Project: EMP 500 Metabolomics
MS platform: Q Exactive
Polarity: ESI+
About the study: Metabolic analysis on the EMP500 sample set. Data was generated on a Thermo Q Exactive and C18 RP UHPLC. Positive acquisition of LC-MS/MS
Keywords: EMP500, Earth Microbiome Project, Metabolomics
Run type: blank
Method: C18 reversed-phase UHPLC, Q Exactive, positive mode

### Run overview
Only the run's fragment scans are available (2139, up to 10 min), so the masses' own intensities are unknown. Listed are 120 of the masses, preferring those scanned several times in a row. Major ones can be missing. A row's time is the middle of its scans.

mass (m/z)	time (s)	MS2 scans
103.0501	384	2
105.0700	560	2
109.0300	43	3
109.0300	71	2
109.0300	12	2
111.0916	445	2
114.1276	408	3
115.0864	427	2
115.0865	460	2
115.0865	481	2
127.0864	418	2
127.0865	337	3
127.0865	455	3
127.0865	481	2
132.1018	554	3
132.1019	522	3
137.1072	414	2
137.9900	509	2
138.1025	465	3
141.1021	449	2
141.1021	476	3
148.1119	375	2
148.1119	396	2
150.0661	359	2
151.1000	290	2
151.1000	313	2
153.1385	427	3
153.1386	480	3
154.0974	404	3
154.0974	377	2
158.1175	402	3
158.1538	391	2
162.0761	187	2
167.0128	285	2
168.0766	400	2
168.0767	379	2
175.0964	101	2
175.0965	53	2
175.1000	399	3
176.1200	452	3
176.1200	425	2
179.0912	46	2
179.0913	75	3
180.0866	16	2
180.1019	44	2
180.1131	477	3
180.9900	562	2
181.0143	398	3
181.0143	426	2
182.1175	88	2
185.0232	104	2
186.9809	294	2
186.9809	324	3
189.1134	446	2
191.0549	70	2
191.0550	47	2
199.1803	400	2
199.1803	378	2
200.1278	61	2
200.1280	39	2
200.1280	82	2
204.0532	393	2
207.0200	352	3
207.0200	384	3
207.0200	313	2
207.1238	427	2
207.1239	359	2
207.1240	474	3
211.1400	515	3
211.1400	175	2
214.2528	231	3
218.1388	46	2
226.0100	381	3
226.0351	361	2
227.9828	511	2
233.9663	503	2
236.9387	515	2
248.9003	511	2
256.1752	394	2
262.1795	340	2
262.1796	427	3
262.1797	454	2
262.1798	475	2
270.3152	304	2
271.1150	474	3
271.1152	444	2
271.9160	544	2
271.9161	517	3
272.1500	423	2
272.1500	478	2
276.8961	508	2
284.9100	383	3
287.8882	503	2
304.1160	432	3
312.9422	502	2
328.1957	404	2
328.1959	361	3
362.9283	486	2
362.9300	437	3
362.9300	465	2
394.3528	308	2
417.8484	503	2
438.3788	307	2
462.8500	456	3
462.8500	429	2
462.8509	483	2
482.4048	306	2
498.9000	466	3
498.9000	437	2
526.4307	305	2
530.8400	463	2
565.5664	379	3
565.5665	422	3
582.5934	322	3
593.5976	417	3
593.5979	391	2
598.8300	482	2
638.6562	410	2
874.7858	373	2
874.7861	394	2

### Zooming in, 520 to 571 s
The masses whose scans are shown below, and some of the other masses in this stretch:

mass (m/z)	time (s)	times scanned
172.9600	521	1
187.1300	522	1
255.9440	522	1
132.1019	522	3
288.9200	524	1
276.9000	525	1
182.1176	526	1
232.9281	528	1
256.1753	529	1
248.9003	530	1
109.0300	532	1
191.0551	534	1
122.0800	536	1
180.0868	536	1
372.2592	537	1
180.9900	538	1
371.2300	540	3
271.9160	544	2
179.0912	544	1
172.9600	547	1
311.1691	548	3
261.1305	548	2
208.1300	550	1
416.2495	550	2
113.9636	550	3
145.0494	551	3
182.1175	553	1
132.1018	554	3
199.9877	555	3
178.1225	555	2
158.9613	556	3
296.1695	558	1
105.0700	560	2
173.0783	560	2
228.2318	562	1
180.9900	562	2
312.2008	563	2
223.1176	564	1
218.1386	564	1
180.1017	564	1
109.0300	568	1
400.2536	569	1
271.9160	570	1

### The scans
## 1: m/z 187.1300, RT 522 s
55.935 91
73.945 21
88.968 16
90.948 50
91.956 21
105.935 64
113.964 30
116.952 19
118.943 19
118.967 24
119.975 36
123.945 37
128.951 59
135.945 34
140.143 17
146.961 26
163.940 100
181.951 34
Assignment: No confident formula. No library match.

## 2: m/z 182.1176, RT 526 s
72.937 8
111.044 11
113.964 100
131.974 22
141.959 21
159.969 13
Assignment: Ion formula probably C10H16NO2+. The call may need more than this one scan. Some main peaks are unassigned, so the spectrum may be mixed.

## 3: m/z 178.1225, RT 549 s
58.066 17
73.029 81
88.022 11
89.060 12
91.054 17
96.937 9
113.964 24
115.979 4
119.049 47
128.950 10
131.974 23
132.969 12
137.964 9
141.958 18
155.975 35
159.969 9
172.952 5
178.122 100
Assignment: Ion formula probably C11H16NO+. Some main peaks are unassigned, so the spectrum may be mixed.

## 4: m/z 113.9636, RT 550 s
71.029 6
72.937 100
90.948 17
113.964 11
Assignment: Reads as iron adduct ion (FeC2H4NO+).

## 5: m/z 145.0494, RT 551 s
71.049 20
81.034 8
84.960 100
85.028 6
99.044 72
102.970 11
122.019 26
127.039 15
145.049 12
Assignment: Ion formula probably C6H9O4+. Some main peaks are unassigned, so the spectrum may be mixed.

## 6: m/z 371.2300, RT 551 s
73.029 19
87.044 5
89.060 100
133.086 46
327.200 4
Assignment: Likely Octaethylene glycol, OCCOCCOCCOCCOCCOCCOCCOCCO or a close isomer (C16H34O9, [M+H]+).
Chance of each structure for C16H34O9 [M+H]+:
- Octaethylene glycol, OCCOCCOCCOCCOCCOCCOCCOCCO, p=33%
- not listed, p=67%
Annotated peaks:
- 73.029: C3H5O2+
- 87.044: C4H7O2+
- 89.060: C4H9O2+
- 133.086: C6H13O3+
- 327.200: C14H31O8+ loss of C2H4O

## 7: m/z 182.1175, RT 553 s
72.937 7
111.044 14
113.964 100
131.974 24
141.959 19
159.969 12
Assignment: Ion formula probably C10H16NO2+. The call may need more than this one scan. Some main peaks are unassigned, so the spectrum may be mixed.

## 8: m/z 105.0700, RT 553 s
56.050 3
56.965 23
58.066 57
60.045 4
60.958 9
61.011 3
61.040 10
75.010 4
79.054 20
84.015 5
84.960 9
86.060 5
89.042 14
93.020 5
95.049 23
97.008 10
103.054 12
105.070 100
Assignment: Composition C8H9+; not identified further. A better scan would help confirm this.

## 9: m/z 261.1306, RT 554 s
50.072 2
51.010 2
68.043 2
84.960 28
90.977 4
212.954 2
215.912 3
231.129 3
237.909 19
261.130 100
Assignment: Likely inorganic or metal-containing ion.

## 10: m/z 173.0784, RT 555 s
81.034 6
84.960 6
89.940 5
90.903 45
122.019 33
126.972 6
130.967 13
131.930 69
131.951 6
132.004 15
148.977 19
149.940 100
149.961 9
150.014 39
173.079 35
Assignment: Ion formula probably C6H14NaO4+. A better scan would help confirm this. Some main peaks are unassigned, so the spectrum may be mixed.

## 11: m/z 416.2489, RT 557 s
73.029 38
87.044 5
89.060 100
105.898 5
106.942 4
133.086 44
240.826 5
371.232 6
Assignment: Likely formula C17H34O10 ([M+NH4]+, ion C17H38NO10+). Class: Carboxylic acids and derivatives.
Chance of each structure for C17H34O10 [M+NH4]+:
- O=COCCOCCOCCOCCOCCOCCOCCOCCO (in silico), p=21%
- not listed, p=79%
Annotated peaks:
- 73.029: C3H5O2+
- 87.044: C4H7O2+
- 89.060: C4H9O2+
- 133.086: C6H13O3+

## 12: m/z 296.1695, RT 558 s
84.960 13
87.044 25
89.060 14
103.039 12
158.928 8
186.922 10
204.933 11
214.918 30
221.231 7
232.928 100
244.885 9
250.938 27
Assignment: Ion formula probably C12H26NO7+. Some main peaks are unassigned, so the spectrum may be mixed.

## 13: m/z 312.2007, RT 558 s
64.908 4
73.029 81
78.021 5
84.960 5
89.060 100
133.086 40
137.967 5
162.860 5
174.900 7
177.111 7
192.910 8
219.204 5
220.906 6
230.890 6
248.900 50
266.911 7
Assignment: Likely formula C13H26O7 ([M+NH4]+, ion C13H30NO7+).
Chance of each structure for C13H26O7 [M+NH4]+:
- O=CCCOCCOCCOCCOCCOCCO (in silico), p=17%
- OCCOCCOCCOCCOCCOCC1CO1, p=6%
- not listed, p=77%
Annotated peaks:
- 73.029: C3H5O2+
- 89.060: C4H9O2+
- 133.086: C6H13O3+
- 177.111: C8H17O4+

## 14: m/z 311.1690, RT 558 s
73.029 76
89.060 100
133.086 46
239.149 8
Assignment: [M+H]+ of C13H26O8; a weak lead is O=COCCOCCOCCOCCOCCOCCO or something close to it.
Chance of each structure for C13H26O8 [M+H]+:
- O=COCCOCCOCCOCCOCCOCCO, p=41%
- O=C(O)CCOCCOCCOCCOCCOCCO, p=3%
- not listed, p=56%
Annotated peaks:
- 73.029: C3H5O2+
- 89.060: C4H9O2+
- 133.086: C6H13O3+
- 239.149: C10H23O6+ loss of C3H4O2

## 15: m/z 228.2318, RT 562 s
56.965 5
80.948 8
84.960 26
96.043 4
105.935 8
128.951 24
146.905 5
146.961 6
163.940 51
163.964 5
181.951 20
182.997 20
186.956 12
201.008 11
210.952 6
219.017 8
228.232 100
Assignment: Likely inorganic or metal-containing ion. A better scan would help confirm this.

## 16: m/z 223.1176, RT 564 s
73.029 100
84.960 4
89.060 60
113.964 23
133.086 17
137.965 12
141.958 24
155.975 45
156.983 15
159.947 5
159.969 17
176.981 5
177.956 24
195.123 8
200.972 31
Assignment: [M+H]+ of C9H18O6; a weak lead is 2-[2-[2-(2-hydroxyethoxy)ethoxy]ethoxy]ethyl formate, O=COCCOCCOCCOCCO or something close to it. Some main peaks are unassigned, so the spectrum may be mixed.

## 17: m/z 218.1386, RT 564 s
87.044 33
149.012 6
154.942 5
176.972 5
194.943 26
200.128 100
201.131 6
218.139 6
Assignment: Ion formula probably C10H20NO4+. The call may need more than this one scan.
Annotated peaks:
- 87.044: C4H7O2+
- 200.128: C10H18NO3+ loss of H2O
- 218.139: C10H20NO4+ precursor

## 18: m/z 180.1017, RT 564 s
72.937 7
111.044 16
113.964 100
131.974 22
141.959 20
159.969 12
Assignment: Likely inorganic or metal-containing ion.

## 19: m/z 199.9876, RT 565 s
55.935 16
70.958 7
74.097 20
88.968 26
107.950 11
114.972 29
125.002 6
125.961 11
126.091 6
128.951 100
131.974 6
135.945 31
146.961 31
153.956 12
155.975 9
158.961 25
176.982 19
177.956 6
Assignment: Likely inorganic or metal-containing ion.

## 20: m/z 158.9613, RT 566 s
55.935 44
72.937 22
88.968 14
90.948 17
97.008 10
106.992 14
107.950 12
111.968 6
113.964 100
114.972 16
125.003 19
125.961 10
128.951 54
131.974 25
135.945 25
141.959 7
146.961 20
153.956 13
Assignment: Likely salt cluster ion.

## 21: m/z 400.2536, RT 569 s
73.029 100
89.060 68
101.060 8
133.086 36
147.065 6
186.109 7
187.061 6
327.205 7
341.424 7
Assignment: Ion formula probably C17H38NO9+.
Chance of each structure for C17H34O9 [M+NH4]+:
- CCOC(=O)CCOCCOCCOCCOCCOCCOCCO, p=27%
- not listed, p=73%
Annotated peaks:
- 73.029: C3H5O2+
- 89.060: C4H9O2+
- 101.060: C5H9O2+
- 133.086: C6H13O3+
- 147.065: C6H11O4+

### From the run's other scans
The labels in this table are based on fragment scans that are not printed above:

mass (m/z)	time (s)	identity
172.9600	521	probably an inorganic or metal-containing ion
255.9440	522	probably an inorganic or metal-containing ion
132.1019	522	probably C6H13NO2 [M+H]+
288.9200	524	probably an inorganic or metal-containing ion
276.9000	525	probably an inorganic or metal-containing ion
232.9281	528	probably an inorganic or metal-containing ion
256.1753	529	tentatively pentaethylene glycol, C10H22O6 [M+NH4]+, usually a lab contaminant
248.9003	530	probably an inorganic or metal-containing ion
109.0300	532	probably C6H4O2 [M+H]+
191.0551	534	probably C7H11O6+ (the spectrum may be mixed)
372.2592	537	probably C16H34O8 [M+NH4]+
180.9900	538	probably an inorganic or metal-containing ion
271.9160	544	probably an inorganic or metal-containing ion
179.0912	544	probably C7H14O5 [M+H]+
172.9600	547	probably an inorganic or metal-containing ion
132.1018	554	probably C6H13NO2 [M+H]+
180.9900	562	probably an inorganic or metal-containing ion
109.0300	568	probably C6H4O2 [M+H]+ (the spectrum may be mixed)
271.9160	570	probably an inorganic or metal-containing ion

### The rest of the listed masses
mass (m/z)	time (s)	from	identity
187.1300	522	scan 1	unlabelled
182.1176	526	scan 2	tentatively C10H16NO2+ (the spectrum may be mixed)
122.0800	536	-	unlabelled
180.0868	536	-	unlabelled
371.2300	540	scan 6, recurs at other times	likely Octaethylene glycol or an isomer, C16H34O9 [M+H]+, usually a lab contaminant (perhaps background, or a peak's tail)
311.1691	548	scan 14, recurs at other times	tentatively O=COCCOCCOCCOCCOCCOCCO or an isomer, C13H26O8 [M+H]+, usually a lab contaminant (perhaps background, or a peak's tail)
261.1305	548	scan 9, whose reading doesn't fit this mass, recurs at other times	unlabelled (perhaps background, or a peak's tail)
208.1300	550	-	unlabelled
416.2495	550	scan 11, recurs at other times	probably C17H34O10 [M+NH4]+ (perhaps background, or a peak's tail)
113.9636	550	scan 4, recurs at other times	probably an iron adduct ion (perhaps background, or a peak's tail)
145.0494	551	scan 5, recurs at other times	tentatively C6H9O4+ (the spectrum may be mixed) (perhaps background, or a peak's tail)
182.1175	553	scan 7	tentatively C10H16NO2+ (the spectrum may be mixed)
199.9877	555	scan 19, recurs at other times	probably an inorganic or metal-containing ion (perhaps background, or a peak's tail)
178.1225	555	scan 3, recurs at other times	tentatively C11H16NO+ (the spectrum may be mixed) (perhaps background, or a peak's tail)
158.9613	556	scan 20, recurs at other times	probably a salt cluster ion (perhaps background, or a peak's tail)
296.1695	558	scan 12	tentatively C12H26NO7+ (the spectrum may be mixed)
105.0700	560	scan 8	probably C8H9+
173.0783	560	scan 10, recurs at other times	tentatively C6H14NaO4+ (the spectrum may be mixed) (perhaps background, or a peak's tail)
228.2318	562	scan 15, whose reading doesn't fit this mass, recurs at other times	unlabelled (perhaps background, or a peak's tail)
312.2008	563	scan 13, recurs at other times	probably C13H26O7 [M+NH4]+ (perhaps background, or a peak's tail)
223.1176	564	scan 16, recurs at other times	tentatively 2-[2-[2-(2-hydroxyethoxy)ethoxy]ethoxy]ethyl formate or an isomer, C9H18O6 [M+H]+ (the spectrum may be mixed), usually a lab contaminant (perhaps background, or a peak's tail)
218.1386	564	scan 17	tentatively C10H20NO4+
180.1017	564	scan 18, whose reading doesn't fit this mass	unlabelled
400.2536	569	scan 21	tentatively C17H38NO9+